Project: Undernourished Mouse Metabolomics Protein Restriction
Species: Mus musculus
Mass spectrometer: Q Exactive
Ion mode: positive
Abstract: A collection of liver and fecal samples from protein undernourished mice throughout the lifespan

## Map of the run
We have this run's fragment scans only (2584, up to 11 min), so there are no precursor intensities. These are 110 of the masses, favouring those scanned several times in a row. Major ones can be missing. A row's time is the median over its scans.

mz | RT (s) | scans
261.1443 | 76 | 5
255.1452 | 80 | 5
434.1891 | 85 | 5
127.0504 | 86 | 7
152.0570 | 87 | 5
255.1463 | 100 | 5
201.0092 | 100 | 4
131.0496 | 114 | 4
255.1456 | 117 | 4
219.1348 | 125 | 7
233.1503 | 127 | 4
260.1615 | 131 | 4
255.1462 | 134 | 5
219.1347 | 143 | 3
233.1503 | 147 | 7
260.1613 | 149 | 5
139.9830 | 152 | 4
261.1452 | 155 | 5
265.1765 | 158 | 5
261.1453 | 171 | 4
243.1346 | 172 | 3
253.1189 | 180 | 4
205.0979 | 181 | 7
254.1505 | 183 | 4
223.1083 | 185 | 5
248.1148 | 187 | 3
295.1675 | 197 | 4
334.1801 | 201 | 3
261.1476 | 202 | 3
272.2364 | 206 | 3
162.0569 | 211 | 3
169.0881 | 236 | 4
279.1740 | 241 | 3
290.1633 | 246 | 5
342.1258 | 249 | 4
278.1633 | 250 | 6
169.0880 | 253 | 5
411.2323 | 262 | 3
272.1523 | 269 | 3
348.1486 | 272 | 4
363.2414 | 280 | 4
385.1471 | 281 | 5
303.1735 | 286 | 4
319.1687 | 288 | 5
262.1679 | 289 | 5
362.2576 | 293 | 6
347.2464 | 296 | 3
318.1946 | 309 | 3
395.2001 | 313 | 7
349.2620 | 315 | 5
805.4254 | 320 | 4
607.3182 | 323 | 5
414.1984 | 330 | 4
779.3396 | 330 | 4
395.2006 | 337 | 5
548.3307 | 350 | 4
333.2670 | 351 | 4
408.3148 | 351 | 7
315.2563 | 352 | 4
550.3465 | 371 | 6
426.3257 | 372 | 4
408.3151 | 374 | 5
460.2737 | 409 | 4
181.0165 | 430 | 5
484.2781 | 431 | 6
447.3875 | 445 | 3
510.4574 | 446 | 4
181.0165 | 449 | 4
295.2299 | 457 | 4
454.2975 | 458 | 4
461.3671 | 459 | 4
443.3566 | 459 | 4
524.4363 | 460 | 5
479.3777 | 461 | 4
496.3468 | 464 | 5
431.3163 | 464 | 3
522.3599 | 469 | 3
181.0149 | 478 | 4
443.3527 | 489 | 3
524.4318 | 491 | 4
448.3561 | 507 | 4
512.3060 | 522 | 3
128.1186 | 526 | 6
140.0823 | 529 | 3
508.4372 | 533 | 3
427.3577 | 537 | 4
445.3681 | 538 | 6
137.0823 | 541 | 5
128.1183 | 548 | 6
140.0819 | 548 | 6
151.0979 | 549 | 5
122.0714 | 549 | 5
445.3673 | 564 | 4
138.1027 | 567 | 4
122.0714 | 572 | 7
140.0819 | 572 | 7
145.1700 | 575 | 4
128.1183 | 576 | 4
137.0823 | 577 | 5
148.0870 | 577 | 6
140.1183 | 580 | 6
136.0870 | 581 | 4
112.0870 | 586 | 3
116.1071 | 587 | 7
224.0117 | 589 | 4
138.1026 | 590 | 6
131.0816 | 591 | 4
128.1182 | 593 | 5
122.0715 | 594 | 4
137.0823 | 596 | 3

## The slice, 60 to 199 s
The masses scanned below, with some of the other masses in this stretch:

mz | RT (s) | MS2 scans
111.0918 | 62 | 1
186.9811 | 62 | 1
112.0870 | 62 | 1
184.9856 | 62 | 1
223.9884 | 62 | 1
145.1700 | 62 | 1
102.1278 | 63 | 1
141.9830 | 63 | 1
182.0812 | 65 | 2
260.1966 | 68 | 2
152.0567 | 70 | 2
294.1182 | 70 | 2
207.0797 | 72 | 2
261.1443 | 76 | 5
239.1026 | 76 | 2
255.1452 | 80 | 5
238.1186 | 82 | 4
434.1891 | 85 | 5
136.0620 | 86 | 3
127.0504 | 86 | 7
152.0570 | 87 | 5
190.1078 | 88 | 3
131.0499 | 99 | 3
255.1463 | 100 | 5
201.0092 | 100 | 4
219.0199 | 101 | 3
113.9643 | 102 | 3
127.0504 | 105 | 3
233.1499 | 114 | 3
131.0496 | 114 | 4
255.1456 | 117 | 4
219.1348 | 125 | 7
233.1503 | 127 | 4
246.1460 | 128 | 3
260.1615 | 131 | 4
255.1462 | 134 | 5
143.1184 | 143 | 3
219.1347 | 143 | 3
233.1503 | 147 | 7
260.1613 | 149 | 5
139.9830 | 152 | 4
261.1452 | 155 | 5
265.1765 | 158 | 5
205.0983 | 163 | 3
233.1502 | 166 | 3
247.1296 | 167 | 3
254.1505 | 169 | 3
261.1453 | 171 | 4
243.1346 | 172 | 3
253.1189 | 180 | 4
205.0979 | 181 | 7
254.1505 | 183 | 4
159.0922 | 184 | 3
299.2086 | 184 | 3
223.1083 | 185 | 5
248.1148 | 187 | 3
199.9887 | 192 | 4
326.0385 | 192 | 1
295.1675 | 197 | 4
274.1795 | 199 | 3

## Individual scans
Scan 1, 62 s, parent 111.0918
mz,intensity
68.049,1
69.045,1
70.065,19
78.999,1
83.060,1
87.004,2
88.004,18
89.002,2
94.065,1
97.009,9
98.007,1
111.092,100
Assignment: Composition C6H11N2+; not identified further.

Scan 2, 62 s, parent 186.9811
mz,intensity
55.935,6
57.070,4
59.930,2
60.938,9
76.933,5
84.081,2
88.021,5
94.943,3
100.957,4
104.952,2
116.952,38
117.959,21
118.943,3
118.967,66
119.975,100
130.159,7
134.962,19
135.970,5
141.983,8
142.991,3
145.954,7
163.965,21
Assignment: Likely inorganic or metal-containing ion. (p = 0.80)

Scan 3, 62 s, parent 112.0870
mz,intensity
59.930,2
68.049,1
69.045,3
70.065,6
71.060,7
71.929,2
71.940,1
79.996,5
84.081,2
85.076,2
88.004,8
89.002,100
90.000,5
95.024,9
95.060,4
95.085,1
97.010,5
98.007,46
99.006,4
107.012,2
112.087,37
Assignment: Ion C5H10N3+, likely [M+H]+ of C5H9N3; structure open. Some main peaks are unassigned, so the spectrum may be mixed.

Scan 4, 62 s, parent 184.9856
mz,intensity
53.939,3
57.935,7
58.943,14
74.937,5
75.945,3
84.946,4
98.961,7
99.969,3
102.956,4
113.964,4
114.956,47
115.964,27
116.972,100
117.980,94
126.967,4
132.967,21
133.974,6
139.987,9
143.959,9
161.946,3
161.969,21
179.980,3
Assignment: Likely inorganic or metal-containing ion. (p = 0.80)

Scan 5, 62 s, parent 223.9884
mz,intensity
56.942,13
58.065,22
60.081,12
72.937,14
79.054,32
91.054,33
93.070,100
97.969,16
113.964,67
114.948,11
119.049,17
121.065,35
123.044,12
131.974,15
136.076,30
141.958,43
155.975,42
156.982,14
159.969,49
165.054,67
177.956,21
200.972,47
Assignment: Likely inorganic or metal-containing ion. (p = 0.80)

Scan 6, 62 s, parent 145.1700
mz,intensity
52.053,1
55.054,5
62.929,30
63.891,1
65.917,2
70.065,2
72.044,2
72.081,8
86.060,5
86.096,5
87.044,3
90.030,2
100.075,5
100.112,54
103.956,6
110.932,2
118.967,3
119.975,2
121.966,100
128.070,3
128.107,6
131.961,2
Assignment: Best ion formula, uncertain: C8H21N2+. Some main peaks are unassigned, so the spectrum may be mixed.

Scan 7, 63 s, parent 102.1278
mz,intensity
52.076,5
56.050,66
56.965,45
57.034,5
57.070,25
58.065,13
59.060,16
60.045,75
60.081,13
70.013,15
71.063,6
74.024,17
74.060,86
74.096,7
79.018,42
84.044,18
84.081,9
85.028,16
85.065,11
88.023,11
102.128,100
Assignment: Ion C6H16N+, likely [M+H]+ of C6H15N; structure open.

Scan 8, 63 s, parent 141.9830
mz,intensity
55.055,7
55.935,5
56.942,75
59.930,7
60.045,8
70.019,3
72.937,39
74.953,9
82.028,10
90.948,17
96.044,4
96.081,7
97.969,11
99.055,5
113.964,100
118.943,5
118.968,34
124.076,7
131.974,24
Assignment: Likely inorganic or metal-containing ion. (p = 0.80)

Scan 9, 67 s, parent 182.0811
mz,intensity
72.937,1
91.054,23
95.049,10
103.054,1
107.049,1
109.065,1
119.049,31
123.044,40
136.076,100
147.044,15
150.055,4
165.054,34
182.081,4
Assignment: Composition C9H12NO3+; not identified further. (p = 1.00). Class: Carboxylic acids and derivatives.
Peak formulas, by exact mass: 91.054: C7H7+ (C2H5NO3 lost); 95.049: C6H7O+ (C3H5NO2 lost); 119.049: C8H7O+ (CH5NO2 lost); 123.044: C7H7O2+ (C2H5NO lost); 136.076: C8H10NO+ (CH2O2 lost); 147.044: C9H7O2+ (H2O + NH3 lost); 165.054: C9H9O3+ (NH3 lost); 182.081: C9H12NO3+ (precursor)

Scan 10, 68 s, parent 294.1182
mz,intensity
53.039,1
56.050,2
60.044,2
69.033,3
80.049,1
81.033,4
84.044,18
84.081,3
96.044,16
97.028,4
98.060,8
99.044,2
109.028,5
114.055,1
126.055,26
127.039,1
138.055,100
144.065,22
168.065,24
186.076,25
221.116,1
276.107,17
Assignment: C11H19NO8, seen as [M+H]+. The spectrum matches N-Acetylmuramic Acid, CC(=O)NC1C(O)OC(CO)C(O)C1OC(C)C(=O)O (MSI level 2).
Peak formulas, by exact mass: 60.044: C2H6NO+; 80.049: C5H6N+; 81.033: C5H5O+; 84.044: C4H6NO+; 96.044: C5H6NO+ (C6H14O7 lost); 97.028: C5H5O2+ (C6H15NO6 lost); 98.060: C5H8NO+ (C6H12O7 lost); 99.044: C5H7O2+ (C6H13NO6 lost); 109.028: C6H5O2+; 126.055: C6H8NO2+ (C5H12O6 lost); 127.039: C6H7O3+ (C5H13NO5 lost); 138.055: C7H8NO2+; 144.065: C6H10NO3+ (C5H10O5 lost); 168.065: C8H10NO3+; 186.076: C8H12NO4+ (C3H8O4 lost); 276.107: C11H18NO7+ (H2O lost)

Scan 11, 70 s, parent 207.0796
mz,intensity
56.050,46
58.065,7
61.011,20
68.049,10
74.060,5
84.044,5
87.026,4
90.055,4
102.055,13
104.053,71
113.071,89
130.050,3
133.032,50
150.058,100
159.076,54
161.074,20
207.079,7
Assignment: Glycyl-dl-methionine, C7H14N2O3S, [M+H]+, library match (level 2). SMILES CSCCC(NC(=O)CN)C(=O)O.
Peak formulas, by exact mass: 56.050: C3H6N+ (C4H9NO3S lost); 61.011: C2H5S+ (C5H10N2O3 lost); 68.049: C4H6N+ (C3H9NO3S lost); 74.060: C3H8NO+ (C4H7NO2S lost); 84.044: C4H6NO+ (C3H9NO2S lost); 90.055: C3H8NO2+ (C4H7NOS lost); 102.055: C4H8NO2+ (C3H7NOS lost); 104.053: C4H10NS+ (C3H5NO3 lost); 113.071: C5H9N2O+ (C2H6O2S lost); 130.050: C5H8NO3+ (C2H7NS lost); 133.032: C5H9O2S+ (C2H6N2O lost); 150.058: C5H12NO2S+ (C2H3NO lost); 159.076: C6H11N2O3+ (CH4S lost); 161.074: C6H13N2OS+ (CH2O2 lost); 207.079: C7H15N2O3S+ (precursor)

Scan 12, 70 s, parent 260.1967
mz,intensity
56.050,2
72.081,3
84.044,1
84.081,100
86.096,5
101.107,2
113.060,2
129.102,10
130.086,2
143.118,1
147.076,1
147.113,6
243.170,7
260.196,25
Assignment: H-Lys-Leu-OH, C12H25N3O3, [M+H]+, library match (level 2). SMILES CC(C)CC(NC(=O)C(N)CCCCN)C(=O)O The isomer Lysyl-Isoleucine (CCC(C)C(NC(=O)C(N)CCCCN)C(=O)O) fits about as well.
Peak formulas, by exact mass: 56.050: C3H6N+; 84.081: C5H10N+ (C7H16N2O3 lost); 86.096: C5H12N+ (C7H14N2O3 lost); 101.107: C5H13N2+ (C7H13NO3 lost); 129.102: C6H13N2O+ (C6H13NO2 lost); 130.086: C6H12NO2+ (C6H14N2O lost); 147.076: C5H11N2O3+ (C7H15N lost); 147.113: C6H15N2O2+ (C6H11NO lost); 243.170: C12H23N2O3+ (NH3 lost); 260.196: C12H26N3O3+ (precursor)

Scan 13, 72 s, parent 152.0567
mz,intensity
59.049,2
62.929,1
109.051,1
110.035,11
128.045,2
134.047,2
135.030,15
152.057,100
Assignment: Putatively guanine (C5H5N5O, [M+H]+): Nc1nc(O)c2[nH]cnc2n1.
Peak formulas, by exact mass: 109.051: C4H5N4+ (HNCO lost); 110.035: C4H4N3O+ (CH2N2 lost); 134.047: C5H4N5+ (H2O lost); 135.030: C5H3N4O+ (NH3 lost); 152.057: C5H6N5O+ (precursor)

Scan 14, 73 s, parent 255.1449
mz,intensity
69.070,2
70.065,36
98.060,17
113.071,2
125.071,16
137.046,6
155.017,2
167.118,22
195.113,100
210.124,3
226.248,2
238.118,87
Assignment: Ion C11H19N4O3+, likely [M+H]+ of C11H18N4O3; structure open. (p = 0.81).
Candidates for C11H18N4O3 [M+H]+, with the chance of each: NC(=O)NCCCC1NC(=O)C2CCCN2C1=O (in silico) 20%; none of these 80%
Peak formulas, by exact mass: 70.065: C4H8N+ (C7H11N3O3 lost); 98.060: C5H8NO+ (C6H11N3O2 lost); 125.071: C6H9N2O+ (C5H10N2O2 lost); 137.046: C5H5N4O+ (C6H14O2 lost); 167.118: C9H15N2O+ (C2H4N2O2 lost); 195.113: C10H15N2O2+ (CH4N2O lost); 238.118: C11H16N3O3+ (NH3 lost)

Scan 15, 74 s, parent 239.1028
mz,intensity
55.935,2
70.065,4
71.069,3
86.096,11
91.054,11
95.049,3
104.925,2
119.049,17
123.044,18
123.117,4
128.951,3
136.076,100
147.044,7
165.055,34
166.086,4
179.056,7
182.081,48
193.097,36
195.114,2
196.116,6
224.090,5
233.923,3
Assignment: C11H14N2O4, seen as [M+H]+. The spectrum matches Gly-Tyr, NCC(=O)NC(Cc1ccc(O)cc1)C(=O)O (MSI level 2).
Peak formulas, by exact mass: 91.054: C7H7+ benzyl/tropylium; 95.049: C6H7O+ (C5H8N2O3 lost); 119.049: C8H7O+ (C3H8N2O3 lost); 123.044: C7H7O2+ (C4H8N2O2 lost); 136.076: C8H10NO+ tyrosine immonium; 147.044: C9H7O2+ (C2H8N2O2 lost); 165.055: C9H9O3+ (C2H6N2O lost); 182.081: C9H12NO3+ (C2H3NO lost); 193.097: C10H13N2O2+ (CH2O2 lost)

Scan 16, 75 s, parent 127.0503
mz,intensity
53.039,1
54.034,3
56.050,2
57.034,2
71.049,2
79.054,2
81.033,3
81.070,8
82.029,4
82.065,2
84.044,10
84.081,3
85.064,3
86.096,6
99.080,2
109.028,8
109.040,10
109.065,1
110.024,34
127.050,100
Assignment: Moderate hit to Thymine, Cc1c[nH]c(=O)[nH]c1=O; C5H6N2O2 as [M+H]+. The formula is firmer than the structure.
Peak formulas, by exact mass: 54.034: C3H4N+ (C2H3NO2 lost); 56.050: C3H6N+ (C2HNO2 lost); 82.029: C4H4NO+ (CH3NO lost); 84.044: C4H6NO+ (HNCO lost); 109.040: C5H5N2O+ (H2O lost); 110.024: C5H4NO2+ (NH3 lost); 127.050: C5H7N2O2+ (precursor)

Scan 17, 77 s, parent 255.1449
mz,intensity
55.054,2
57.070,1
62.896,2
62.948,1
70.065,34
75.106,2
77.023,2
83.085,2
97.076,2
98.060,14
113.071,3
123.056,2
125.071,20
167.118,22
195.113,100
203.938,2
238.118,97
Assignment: Ion C11H19N4O3+, likely [M+H]+ of C11H18N4O3; structure open. (p = 0.81).
Candidates for C11H18N4O3 [M+H]+, with the chance of each: NC(=O)NCCCC1NC(=O)C2CCCN2C1=O (in silico) 20%; none of these 80%
Peak formulas, by exact mass: 70.065: C4H8N+ (C7H11N3O3 lost); 98.060: C5H8NO+ (C6H11N3O2 lost); 125.071: C6H9N2O+ (C5H10N2O2 lost); 167.118: C9H15N2O+ (C2H4N2O2 lost); 195.113: C10H15N2O2+ (CH4N2O lost); 238.118: C11H16N3O3+ (NH3 lost)

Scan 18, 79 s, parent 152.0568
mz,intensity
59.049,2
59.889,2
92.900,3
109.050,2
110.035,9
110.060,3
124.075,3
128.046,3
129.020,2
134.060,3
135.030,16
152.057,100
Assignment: Composition C5H6N5O+; not identified further. (p = 1.00).
Peak formulas, by exact mass: 109.050: C4H5N4+ (HNCO lost); 110.035: C4H4N3O+ (CH2N2 lost); 135.030: C5H3N4O+ (NH3 lost); 152.057: C5H6N5O+ (precursor)

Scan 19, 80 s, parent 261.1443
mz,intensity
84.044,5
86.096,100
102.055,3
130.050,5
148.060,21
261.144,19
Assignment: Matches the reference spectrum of Isoleucylglutamate. Formula C11H20N2O5, ion [M+H]+, structure CCC(C)C(N)C(=O)NC(CCC(=O)O)C(=O)O. Could also be Leu-Glu (CC(C)CC(N)C(=O)NC(CCC(=O)O)C(=O)O).
Peak formulas, by exact mass: 84.044: C4H6NO+ (C7H15NO4 lost); 86.096: C5H12N+ (C6H9NO5 lost); 102.055: C4H8NO2+ (C7H13NO3 lost); 130.050: C5H8NO3+ (C6H13NO2 lost); 148.060: C5H10NO4+ (C6H11NO lost); 261.144: C11H21N2O5+ (precursor)

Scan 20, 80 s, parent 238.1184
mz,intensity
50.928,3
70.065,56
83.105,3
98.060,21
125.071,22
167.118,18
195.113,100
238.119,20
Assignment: Composition C11H16N3O3+; not identified further. (p = 0.91).
Peak formulas, by exact mass: 70.065: C4H8N+ (C7H8N2O3 lost); 98.060: C5H8NO+ (C6H8N2O2 lost); 125.071: C6H9N2O+ (C5H7NO2 lost); 167.118: C9H15N2O+ (C2HNO2 lost); 195.113: C10H15N2O2+ (HNCO lost); 238.119: C11H16N3O3+ (precursor)

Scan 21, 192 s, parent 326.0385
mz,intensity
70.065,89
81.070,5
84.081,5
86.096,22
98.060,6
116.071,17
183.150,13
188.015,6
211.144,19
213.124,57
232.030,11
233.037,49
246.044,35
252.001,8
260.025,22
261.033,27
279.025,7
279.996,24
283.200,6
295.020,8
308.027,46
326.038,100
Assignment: [M+H]+ of C11H11N5O3S2, probably Urothion, CSc1c(C(O)CO)sc2nc3nc(N)[nH]c(=O)c3nc12. (p = 0.71).
Candidates for C11H11N5O3S2 [M+H]+, with the chance of each: Urothion, CSc1c(C(O)CO)sc2nc3nc(N)[nH]c(=O)c3nc12 71%; none of these 29%
Peak formulas, by exact mass: 70.065: C4H8N+; 81.070: C6H9+; 98.060: C5H8NO+; 232.030: C9H6N5OS+ (C2H6O2S lost); 246.044: C10H8N5OS+ (CH4O2S lost); 252.001: C8H6N5OS2+ (C3H6O2 lost); 279.996: C9H6N5O2S2+ (C2H6O lost); 308.027: C11H10N5O2S2+ (H2O lost); 326.038: C11H12N5O3S2+ (precursor)

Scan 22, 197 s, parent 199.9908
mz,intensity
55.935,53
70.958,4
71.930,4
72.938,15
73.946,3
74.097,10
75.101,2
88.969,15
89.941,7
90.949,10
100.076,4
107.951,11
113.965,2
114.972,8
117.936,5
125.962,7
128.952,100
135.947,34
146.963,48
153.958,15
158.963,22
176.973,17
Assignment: Likely inorganic or metal-containing ion. (p = 0.80)

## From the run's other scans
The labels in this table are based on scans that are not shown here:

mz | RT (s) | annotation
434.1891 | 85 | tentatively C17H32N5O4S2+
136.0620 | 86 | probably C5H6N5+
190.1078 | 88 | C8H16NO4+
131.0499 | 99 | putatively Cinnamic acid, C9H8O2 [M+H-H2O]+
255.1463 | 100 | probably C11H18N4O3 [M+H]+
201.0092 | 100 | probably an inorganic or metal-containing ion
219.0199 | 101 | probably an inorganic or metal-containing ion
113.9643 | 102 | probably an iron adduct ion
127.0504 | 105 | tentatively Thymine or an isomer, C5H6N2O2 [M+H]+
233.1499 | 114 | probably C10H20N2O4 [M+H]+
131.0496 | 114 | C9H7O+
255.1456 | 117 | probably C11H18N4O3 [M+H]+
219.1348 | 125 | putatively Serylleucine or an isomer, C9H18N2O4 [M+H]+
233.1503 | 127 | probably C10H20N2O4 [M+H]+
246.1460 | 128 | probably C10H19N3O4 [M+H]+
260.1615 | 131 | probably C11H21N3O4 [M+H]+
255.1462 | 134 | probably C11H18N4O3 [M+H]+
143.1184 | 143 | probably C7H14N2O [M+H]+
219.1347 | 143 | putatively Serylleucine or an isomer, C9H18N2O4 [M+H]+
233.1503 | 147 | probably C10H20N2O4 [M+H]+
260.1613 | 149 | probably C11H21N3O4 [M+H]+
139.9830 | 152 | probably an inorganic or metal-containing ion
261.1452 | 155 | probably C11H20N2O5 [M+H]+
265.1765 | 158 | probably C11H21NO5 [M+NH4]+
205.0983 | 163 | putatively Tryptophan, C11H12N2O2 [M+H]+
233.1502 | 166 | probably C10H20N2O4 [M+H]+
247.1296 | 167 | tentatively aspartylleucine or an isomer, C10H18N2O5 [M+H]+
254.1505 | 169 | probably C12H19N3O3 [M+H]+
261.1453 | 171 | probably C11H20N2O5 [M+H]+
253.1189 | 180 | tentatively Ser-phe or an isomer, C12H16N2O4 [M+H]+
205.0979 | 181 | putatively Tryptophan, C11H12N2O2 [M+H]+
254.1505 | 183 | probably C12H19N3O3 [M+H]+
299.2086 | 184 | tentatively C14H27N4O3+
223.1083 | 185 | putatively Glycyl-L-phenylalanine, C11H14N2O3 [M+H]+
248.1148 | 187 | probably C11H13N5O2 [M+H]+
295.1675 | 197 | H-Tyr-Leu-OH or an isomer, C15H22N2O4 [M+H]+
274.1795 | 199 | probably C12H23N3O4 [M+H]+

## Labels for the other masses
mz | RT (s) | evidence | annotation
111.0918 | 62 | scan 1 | probably C6H11N2+
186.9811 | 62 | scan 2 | probably an inorganic or metal-containing ion
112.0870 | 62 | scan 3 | probably C5H9N3 [M+H]+ (the spectrum may be mixed)
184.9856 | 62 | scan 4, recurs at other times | probably an inorganic or metal-containing ion (perhaps background, or a peak's tail)
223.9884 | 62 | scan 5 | probably an inorganic or metal-containing ion
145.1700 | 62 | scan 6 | tentatively C8H21N2+ (the spectrum may be mixed)
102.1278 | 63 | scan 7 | probably C6H15N [M+H]+
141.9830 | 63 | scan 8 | probably an inorganic or metal-containing ion
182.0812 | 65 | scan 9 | C9H12NO3+
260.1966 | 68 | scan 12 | putatively H-Lys-Leu-OH or an isomer, C12H25N3O3 [M+H]+
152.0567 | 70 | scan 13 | putatively guanine, C5H5N5O [M+H]+
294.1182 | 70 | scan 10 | putatively N-Acetylmuramic Acid, C11H19NO8 [M+H]+
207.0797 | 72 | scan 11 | putatively Glycyl-dl-methionine, C7H14N2O3S [M+H]+
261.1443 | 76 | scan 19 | putatively Isoleucylglutamate or an isomer, C11H20N2O5 [M+H]+
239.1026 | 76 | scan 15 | putatively Gly-Tyr, C11H14N2O4 [M+H]+
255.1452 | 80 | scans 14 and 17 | probably C11H18N4O3 [M+H]+
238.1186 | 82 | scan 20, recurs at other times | C11H16N3O3+ (perhaps background, or a peak's tail)
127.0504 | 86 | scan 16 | tentatively Thymine or an isomer, C5H6N2O2 [M+H]+
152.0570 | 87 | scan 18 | C5H6N5O+
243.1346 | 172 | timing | probably [M+H-H2O]+ of the molecule that gives 261.1453 (C11H20N2O5)
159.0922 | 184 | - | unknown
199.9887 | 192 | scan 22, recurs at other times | probably an inorganic or metal-containing ion (perhaps background, or a peak's tail)
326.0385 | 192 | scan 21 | likely Urothion, C11H11N5O3S2 [M+H]+

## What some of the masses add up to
- At 171 s, 2 masses probably come from one molecule, C11H20N2O5: 261.1453 [M+H]+ and 243.1346 [M+H-H2O]+.